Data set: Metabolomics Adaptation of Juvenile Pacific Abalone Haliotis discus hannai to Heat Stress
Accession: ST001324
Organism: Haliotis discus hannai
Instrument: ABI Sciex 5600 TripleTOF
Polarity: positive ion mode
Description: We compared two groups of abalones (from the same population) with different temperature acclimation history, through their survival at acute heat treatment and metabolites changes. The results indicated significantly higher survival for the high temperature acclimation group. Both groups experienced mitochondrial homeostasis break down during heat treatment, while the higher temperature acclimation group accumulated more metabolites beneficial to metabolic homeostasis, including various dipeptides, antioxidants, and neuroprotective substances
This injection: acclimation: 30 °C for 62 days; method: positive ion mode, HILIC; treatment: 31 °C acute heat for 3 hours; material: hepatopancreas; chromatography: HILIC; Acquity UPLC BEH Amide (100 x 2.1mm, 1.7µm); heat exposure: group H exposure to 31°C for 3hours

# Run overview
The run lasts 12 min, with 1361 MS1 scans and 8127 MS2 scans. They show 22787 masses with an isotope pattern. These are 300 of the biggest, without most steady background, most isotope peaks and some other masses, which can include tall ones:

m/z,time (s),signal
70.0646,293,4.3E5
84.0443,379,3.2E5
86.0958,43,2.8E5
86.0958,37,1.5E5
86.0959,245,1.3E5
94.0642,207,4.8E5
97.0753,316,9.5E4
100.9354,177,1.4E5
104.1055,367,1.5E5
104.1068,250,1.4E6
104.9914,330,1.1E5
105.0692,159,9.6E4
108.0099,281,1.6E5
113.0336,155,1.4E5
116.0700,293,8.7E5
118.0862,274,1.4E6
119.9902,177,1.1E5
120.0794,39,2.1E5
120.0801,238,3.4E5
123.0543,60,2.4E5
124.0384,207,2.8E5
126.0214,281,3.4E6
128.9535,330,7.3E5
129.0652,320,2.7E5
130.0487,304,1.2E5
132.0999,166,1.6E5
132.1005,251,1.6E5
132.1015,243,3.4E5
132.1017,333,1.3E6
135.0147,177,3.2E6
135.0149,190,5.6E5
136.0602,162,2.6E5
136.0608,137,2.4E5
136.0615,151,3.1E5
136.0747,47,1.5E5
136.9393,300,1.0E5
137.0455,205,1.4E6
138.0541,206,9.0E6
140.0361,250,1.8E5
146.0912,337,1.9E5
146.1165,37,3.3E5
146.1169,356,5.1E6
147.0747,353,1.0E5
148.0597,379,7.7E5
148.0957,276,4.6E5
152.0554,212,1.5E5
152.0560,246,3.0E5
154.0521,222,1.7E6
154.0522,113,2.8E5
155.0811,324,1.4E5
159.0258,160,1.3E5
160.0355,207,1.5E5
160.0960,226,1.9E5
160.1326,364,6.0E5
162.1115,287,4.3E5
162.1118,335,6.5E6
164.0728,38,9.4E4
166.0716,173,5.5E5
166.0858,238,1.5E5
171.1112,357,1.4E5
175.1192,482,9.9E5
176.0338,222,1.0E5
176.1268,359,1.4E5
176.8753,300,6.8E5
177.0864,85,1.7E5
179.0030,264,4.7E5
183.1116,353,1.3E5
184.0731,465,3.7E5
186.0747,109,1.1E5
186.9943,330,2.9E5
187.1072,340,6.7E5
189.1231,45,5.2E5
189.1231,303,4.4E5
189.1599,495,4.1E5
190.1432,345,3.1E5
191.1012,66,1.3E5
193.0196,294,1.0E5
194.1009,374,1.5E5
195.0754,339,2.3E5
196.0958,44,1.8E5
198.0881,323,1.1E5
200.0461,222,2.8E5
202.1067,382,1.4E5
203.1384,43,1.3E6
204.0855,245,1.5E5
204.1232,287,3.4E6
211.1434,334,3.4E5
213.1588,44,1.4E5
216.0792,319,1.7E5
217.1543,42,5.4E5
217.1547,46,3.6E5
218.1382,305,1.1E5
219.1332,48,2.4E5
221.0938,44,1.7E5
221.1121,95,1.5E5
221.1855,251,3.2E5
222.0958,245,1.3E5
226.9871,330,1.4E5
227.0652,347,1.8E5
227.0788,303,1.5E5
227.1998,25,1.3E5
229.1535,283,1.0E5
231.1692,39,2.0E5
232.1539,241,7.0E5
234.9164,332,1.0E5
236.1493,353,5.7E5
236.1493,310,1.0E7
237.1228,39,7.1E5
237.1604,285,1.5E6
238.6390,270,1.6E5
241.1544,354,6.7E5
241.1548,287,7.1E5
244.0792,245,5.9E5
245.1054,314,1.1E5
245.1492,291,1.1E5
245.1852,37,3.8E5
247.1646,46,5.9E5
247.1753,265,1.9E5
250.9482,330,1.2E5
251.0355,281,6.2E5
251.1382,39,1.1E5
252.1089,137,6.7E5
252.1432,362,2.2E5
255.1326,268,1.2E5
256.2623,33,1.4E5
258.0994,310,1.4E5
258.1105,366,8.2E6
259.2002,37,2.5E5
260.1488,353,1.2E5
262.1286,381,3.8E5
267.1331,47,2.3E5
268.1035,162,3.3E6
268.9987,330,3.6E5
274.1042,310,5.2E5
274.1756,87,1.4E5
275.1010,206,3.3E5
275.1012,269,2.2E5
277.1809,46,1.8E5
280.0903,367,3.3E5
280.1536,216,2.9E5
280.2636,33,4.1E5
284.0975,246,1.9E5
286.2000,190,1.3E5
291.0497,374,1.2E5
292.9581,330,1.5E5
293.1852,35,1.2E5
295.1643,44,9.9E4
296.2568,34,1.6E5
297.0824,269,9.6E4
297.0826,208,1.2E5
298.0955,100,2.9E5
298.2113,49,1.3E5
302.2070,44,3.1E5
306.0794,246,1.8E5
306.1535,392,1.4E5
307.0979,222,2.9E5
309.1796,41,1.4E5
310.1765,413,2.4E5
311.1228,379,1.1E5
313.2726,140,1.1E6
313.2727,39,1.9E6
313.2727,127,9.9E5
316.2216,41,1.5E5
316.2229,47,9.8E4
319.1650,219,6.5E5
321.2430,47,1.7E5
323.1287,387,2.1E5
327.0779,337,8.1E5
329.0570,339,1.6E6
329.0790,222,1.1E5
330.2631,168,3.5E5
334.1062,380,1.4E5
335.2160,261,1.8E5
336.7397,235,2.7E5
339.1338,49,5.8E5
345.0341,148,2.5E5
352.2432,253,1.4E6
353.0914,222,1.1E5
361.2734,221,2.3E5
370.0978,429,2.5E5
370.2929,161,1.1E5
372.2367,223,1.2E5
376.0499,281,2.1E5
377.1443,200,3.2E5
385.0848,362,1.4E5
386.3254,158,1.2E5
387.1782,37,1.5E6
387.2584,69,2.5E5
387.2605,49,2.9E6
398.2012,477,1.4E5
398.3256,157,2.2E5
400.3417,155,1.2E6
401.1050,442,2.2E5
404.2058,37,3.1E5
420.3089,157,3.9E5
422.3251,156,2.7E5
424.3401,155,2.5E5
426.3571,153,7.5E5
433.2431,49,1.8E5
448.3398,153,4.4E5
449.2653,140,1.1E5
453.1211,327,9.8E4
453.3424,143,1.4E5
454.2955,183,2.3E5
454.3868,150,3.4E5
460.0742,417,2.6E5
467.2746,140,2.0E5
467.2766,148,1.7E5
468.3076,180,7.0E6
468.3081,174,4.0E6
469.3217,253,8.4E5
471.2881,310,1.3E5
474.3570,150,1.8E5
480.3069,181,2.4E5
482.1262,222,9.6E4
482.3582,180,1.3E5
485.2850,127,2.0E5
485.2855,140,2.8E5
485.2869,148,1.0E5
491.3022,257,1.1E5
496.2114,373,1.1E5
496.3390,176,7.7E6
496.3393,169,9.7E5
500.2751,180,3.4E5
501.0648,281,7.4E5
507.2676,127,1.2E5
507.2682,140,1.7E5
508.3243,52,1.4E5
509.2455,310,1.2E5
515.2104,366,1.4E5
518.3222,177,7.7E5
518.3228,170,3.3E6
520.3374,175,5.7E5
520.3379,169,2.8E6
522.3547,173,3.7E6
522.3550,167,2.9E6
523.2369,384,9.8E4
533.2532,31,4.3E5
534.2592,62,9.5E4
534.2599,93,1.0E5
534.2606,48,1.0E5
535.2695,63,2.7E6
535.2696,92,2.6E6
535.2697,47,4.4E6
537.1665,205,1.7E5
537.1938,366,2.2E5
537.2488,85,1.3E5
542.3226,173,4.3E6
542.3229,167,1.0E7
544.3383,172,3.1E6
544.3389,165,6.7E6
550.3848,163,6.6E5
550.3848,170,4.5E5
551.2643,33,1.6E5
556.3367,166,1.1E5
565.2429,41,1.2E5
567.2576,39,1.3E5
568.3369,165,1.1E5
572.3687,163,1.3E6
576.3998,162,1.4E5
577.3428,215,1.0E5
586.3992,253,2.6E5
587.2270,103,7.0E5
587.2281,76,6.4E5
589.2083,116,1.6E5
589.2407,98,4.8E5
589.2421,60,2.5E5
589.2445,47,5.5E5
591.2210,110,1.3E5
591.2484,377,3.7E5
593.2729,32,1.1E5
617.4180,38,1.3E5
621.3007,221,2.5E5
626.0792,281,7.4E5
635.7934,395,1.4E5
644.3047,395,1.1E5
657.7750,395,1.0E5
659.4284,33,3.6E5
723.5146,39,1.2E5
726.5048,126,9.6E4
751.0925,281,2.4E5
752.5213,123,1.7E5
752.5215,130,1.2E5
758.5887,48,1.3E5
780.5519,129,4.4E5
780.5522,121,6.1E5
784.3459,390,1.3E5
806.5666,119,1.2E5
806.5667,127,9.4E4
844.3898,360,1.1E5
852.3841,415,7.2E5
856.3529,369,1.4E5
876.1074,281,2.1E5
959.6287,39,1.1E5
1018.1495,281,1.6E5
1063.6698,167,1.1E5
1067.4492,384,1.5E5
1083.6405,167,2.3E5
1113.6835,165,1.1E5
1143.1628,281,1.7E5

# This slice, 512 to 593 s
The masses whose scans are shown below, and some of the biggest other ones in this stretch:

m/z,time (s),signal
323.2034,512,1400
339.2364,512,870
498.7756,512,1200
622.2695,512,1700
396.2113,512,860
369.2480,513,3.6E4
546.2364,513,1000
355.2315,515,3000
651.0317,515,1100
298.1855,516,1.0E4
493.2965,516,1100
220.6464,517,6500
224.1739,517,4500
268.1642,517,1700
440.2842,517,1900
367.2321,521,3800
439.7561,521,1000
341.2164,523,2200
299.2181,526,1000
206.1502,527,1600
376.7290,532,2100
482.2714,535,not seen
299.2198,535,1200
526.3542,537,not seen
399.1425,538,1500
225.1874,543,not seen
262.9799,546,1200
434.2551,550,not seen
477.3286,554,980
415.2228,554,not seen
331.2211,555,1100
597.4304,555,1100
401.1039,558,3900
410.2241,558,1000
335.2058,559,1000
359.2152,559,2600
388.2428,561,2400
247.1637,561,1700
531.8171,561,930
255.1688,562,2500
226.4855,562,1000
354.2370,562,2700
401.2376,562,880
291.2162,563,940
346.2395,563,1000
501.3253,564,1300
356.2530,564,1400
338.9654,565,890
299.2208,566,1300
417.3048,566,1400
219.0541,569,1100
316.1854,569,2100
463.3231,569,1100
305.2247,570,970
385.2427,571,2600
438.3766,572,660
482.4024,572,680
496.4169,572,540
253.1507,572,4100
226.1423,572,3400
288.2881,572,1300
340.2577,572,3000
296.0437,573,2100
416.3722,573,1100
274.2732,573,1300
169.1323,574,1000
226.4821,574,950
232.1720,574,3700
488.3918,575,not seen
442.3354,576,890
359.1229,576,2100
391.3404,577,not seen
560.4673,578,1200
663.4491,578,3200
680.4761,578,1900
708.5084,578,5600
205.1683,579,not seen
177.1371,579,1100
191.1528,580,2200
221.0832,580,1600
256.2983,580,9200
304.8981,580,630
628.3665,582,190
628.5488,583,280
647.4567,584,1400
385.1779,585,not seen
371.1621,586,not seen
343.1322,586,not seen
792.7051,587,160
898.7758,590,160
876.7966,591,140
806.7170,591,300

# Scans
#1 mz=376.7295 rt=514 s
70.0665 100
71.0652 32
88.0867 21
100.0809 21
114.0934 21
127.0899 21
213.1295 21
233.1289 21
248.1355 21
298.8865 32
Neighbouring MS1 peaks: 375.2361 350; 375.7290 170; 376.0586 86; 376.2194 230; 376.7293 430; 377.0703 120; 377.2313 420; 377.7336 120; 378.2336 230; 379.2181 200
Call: Low-mass fragments fit 114.0934 C6H12NO+, 88.0867 C3H10N3+, 70.0665 C4H8N+.

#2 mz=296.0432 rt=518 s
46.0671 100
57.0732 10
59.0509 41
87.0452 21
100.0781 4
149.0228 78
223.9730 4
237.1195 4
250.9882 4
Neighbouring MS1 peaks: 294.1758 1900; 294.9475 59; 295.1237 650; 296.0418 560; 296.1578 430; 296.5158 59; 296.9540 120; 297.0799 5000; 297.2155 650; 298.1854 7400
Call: Low-mass fragments fit 87.0452 C4H7O2+, 59.0509 C3H7O+, 46.0671 C2H8N+. The spectrum may be mixed.

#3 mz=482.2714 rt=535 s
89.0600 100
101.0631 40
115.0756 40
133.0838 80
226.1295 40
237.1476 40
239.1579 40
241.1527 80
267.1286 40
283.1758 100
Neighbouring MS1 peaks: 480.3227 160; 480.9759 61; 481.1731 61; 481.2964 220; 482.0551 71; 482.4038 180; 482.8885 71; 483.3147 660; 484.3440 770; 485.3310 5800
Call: Low-mass fragments fit 89.0600 C4H9O2+.

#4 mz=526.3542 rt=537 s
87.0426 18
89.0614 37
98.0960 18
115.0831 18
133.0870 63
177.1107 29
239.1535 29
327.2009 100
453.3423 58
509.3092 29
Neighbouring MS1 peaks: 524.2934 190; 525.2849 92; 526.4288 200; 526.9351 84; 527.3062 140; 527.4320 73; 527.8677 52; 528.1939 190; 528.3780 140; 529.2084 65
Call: Low-mass fragments fit 98.0960 C6H12N+, 89.0614 C4H9O2+.

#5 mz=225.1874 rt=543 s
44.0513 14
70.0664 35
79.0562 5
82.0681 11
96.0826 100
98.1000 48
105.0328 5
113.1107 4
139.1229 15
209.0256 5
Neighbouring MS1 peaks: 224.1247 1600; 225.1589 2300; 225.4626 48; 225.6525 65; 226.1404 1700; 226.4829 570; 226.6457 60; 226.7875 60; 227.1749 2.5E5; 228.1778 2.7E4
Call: No annotation.

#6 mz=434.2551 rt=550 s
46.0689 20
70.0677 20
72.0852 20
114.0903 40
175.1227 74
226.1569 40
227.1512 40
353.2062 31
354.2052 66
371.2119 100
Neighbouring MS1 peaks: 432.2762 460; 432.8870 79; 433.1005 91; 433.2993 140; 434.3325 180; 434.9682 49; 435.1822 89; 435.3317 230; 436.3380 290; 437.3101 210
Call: No confident match or formula.

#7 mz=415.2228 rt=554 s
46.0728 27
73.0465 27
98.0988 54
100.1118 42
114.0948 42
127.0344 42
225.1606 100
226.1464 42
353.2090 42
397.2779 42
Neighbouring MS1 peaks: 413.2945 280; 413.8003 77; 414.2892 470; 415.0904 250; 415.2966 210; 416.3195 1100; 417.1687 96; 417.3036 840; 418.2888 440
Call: Low-mass fragments fit 100.1118 C6H14N+, 98.0988 C6H12N+.

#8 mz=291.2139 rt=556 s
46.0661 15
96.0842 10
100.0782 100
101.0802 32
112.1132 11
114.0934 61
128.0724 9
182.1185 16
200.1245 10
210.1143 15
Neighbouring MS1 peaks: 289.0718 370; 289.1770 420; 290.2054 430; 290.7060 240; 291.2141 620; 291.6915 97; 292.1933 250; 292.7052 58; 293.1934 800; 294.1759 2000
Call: Low-mass fragments fit 114.0934 C6H12NO+, 112.1132 C7H14N+, 46.0661 C2H8N+.

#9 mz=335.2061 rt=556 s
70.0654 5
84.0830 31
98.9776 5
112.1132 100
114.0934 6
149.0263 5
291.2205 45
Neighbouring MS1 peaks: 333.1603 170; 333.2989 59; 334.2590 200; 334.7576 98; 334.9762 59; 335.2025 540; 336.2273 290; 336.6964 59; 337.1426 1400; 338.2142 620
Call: Ranked ion formulas (unconfirmed): C17H27N4O3+ 0.20. Mass differences fit CO2 to 291.2205. Low-mass fragments fit 114.0934 C6H12NO+, 112.1132 C7H14N+, 84.0830 C5H10N+.

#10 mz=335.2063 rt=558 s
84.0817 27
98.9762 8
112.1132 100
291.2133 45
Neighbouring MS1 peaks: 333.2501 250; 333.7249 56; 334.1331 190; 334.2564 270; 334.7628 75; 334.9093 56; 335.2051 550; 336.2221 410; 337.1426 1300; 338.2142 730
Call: Low-mass fragments fit 112.1132 C7H14N+, 84.0817 C5H10N+.

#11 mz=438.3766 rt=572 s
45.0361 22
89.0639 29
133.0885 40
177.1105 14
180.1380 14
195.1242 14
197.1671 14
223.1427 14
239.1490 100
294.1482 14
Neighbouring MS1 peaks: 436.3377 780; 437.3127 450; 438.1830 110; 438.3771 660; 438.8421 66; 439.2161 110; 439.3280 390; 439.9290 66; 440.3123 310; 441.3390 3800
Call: Tentative composition C23H52NO6+. The call may need more than this one scan. Estimated probability 0.61.
Possible structures for C23H48O6 [M+NH4]+ (probability):
  2-[2-[2-[2-(2-tridecoxyethoxy)ethoxy]ethoxy]ethoxy]ethanol, CCCCCCCCCCCCCOCCOCCOCCOCCOCCO, p=10%
  CCCCCCCCCCCC(C)OCCOCCOCCOCCOCCO (in silico), p=6%
  other, p=84%
Annotated peaks:
  180.1380: C11H18NO+
  195.1242: C8H19O5+
  239.1490: C10H23O6+

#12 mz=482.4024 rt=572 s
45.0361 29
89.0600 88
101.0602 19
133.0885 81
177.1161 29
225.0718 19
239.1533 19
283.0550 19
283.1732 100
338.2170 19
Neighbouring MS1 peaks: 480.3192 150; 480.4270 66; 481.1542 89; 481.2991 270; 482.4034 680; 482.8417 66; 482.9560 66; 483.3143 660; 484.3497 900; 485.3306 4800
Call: Tentative composition C25H56NO7+. The call may need more than this one scan.

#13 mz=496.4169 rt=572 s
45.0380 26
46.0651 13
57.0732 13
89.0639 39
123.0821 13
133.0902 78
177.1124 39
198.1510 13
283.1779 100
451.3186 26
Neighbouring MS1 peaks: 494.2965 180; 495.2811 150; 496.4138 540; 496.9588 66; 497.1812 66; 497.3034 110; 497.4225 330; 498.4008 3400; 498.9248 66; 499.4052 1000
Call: Tentative composition C26H58NO7+. Much of the strong signal is not assigned to this ion.

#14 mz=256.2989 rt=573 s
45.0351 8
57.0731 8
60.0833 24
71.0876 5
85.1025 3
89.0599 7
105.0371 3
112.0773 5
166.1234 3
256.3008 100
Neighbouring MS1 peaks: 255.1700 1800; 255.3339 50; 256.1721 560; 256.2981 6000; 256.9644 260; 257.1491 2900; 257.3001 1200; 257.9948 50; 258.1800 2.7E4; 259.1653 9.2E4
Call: Tentative composition C17H38N+.

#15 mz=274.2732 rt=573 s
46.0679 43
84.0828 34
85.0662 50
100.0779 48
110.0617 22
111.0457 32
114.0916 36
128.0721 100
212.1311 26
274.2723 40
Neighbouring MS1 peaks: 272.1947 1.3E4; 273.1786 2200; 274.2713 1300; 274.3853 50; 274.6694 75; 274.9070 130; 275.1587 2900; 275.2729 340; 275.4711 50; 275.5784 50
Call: Tentative composition C16H36NO2+. Much of the strong signal is not assigned to this ion.

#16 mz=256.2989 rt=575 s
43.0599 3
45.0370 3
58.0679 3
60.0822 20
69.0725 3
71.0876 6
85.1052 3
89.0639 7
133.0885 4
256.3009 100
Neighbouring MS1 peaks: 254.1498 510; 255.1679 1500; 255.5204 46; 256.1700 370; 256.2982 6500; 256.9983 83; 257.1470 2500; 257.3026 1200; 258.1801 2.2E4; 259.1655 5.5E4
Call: Tentative composition C17H38N+.

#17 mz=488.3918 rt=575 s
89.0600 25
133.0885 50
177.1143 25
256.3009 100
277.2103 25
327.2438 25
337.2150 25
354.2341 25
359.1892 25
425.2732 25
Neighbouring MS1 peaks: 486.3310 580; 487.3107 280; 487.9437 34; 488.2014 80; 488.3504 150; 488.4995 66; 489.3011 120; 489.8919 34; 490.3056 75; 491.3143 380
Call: Tentative composition C27H54NO6+. The call may need more than this one scan. Much of the strong signal is not assigned to this ion.

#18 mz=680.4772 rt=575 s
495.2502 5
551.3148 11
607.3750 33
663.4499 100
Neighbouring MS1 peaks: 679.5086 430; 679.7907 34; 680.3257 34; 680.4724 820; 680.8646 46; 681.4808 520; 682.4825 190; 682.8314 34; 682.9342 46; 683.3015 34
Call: Ranked ion formulas (unconfirmed): C45H60F2N3+ 0.09.

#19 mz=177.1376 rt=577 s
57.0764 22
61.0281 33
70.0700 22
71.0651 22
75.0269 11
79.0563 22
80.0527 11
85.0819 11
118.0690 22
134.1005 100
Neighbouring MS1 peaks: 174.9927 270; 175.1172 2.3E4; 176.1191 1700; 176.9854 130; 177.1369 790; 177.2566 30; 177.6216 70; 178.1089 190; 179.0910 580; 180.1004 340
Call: Not annotated.

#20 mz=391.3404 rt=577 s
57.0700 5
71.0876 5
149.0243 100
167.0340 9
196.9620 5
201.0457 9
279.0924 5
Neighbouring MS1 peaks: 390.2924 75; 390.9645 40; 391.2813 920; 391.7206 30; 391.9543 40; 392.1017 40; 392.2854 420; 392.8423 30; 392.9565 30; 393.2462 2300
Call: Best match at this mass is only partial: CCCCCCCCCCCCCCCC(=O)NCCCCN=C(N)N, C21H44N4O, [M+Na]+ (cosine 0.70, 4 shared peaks). Low-mass fragments fit 71.0876 C5H11+, 57.0700 C4H9+.

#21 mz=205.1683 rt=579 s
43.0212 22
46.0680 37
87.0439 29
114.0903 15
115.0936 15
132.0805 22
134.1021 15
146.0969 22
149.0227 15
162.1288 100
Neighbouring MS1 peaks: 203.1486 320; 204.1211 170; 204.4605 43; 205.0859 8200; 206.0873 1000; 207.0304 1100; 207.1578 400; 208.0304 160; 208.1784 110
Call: Mass differences fit C3H9N to 146.0969.

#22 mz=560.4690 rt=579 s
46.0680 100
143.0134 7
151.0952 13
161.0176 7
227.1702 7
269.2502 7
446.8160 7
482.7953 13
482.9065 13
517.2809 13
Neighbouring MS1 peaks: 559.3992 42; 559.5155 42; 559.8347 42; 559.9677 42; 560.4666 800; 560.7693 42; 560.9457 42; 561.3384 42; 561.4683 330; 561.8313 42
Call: No confident match or formula.

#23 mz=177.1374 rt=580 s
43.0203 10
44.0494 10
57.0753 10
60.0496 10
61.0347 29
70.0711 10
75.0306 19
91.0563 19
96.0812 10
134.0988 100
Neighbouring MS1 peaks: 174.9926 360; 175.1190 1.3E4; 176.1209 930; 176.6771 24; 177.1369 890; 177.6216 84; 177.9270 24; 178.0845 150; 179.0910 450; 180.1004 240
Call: Tentative composition C11H17N2+. Estimated probability 0.59.
Possible structures for C11H16N2 [M+H]+ (probability):
  1-(3-Methylphenyl)piperazine, Cc1cccc(N2CCNCC2)c1, p=14%
  other, p=86%
Annotated peaks:
  44.0494: C2H6N+
  91.0563: C7H7+
  96.0812: C6H10N+
  134.0988: C9H12N+

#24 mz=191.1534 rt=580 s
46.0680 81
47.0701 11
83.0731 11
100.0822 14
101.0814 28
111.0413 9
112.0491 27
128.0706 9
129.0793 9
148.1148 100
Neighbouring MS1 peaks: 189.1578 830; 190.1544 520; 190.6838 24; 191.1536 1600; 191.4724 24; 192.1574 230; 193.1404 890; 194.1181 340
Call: Tentative composition C12H19N2+. The call may need more than this one scan. Much of the strong signal is not assigned to this ion.

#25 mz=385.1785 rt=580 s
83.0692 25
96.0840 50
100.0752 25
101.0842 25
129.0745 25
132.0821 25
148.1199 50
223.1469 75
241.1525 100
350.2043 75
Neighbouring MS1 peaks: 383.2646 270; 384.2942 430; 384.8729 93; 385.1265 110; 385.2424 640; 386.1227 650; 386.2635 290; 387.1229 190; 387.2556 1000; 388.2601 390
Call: Low-mass fragments fit 132.0821 C9H10N+.

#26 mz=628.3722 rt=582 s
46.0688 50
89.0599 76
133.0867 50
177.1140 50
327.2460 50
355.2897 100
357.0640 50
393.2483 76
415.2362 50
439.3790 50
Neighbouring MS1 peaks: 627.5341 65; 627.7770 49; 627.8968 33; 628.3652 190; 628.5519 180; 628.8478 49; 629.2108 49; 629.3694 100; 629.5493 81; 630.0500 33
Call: Low-mass fragments fit 89.0599 C4H9O2+.

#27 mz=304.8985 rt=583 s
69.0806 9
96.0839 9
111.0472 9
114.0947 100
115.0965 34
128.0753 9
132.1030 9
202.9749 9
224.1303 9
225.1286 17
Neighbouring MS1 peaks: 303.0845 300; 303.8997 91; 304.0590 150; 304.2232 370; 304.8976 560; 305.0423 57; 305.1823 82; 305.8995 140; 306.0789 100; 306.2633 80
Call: Not annotated.

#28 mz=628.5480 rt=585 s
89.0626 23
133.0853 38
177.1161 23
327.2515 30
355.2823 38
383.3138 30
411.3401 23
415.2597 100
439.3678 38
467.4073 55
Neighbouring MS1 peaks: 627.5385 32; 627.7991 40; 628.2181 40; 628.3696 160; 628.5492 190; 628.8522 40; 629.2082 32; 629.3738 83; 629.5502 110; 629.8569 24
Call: Tentative composition C37H74NO6+. The spectrum may be mixed.

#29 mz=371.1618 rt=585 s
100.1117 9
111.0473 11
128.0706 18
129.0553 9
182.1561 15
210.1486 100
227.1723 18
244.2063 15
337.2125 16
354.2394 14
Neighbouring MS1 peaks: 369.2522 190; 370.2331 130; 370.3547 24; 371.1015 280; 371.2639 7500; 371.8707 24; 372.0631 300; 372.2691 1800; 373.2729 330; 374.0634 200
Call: Ranked ion formulas (unconfirmed): C17H27N2O5S+ 0.08. Low-mass fragments fit 100.1117 C6H14N+.

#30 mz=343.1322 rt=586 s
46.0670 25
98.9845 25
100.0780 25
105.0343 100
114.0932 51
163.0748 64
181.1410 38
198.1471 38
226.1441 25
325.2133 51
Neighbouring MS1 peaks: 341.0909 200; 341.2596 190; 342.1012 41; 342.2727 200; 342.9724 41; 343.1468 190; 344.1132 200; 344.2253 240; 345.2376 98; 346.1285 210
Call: Low-mass fragments fit 100.0780 C5H10NO+, 46.0670 C2H8N+.

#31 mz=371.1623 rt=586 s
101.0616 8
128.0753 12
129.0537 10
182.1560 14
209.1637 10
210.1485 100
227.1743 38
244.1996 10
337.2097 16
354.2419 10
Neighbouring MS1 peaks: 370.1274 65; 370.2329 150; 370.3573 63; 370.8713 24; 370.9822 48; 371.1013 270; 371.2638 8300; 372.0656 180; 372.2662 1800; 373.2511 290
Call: Low-mass fragments fit 101.0616 C5H9O2+.

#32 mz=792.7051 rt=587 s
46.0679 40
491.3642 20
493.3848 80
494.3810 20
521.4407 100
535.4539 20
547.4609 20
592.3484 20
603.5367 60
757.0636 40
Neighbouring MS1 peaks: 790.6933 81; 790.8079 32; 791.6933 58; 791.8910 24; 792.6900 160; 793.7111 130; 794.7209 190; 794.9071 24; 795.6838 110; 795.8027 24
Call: Tentative composition C49H94NO6+. Much of the strong signal is not assigned to this ion.

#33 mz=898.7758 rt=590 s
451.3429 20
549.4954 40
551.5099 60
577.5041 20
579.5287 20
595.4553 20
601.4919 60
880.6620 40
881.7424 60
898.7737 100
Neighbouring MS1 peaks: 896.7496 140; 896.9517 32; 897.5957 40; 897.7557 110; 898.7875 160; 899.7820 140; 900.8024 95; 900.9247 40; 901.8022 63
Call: Tentative composition C57H102NO6+. The selected precursor is its M+2 isotope peak.

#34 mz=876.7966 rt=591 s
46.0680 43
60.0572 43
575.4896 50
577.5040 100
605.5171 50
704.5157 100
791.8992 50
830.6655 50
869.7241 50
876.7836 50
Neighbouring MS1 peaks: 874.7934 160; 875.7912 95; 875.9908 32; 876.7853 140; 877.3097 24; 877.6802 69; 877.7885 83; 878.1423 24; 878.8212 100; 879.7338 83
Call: Tentative composition C55H106NO6+. Much of the strong signal is not assigned to this ion.

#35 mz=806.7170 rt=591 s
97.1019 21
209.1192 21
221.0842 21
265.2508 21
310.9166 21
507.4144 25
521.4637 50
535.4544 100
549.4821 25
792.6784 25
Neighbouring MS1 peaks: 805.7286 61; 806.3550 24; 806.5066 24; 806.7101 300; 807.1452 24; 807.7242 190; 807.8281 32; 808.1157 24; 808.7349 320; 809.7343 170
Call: The ion is C50H96NO6+. A better scan would help confirm this.

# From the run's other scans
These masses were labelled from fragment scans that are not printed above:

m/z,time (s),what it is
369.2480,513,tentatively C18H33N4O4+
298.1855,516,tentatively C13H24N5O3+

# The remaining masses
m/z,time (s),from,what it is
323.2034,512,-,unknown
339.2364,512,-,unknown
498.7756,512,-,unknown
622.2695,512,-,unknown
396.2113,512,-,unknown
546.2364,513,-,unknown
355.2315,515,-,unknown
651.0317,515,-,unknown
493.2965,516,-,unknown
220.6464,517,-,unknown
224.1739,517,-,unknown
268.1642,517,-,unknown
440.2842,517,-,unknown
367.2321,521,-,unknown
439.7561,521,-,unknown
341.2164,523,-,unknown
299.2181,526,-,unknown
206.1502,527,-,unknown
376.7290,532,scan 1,unknown
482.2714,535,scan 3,unknown
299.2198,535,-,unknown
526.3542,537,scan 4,unknown
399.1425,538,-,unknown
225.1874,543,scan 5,unknown
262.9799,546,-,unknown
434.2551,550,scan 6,unknown
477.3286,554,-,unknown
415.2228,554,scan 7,unknown
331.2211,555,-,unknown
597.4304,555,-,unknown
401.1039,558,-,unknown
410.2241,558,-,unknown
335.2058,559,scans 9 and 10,unknown
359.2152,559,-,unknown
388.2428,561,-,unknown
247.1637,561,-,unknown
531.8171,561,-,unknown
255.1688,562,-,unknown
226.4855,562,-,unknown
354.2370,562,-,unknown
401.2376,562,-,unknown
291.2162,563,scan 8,unknown
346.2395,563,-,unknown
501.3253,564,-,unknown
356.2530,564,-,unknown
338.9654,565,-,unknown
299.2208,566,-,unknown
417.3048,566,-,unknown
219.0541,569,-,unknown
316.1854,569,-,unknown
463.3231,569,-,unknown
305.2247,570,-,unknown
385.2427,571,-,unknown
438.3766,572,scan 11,tentatively C23H52NO6+
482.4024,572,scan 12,tentatively C25H56NO7+
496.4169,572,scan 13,tentatively C26H58NO7+ (the spectrum may be mixed)
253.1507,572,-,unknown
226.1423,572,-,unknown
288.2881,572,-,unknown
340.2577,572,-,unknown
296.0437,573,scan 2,unknown
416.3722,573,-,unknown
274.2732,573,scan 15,tentatively C16H36NO2+ (the spectrum may be mixed)
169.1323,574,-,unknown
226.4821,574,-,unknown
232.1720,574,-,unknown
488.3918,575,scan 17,"tentatively C27H54NO6+ (the spectrum may be mixed) (not in the survey scan, so doubtful)"
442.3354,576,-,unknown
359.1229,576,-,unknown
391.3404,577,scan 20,unknown
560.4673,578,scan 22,unknown
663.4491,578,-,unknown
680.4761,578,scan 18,unknown
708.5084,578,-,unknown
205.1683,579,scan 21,unknown
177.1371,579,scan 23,tentatively C11H17N2+
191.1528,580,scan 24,tentatively C12H19N2+ (the spectrum may be mixed)
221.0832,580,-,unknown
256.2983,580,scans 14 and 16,tentatively C17H38N+
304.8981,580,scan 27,unknown
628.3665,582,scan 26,unknown
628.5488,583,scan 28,tentatively C37H74NO6+ (the spectrum may be mixed)
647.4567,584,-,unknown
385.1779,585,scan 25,unknown
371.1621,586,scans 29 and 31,unknown
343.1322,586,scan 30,unknown
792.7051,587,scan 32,tentatively C49H94NO6+ (the spectrum may be mixed)
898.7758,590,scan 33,perhaps an isotope peak of C57H102NO6+
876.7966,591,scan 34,tentatively C55H106NO6+ (the spectrum may be mixed)
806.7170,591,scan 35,probably C50H96NO6+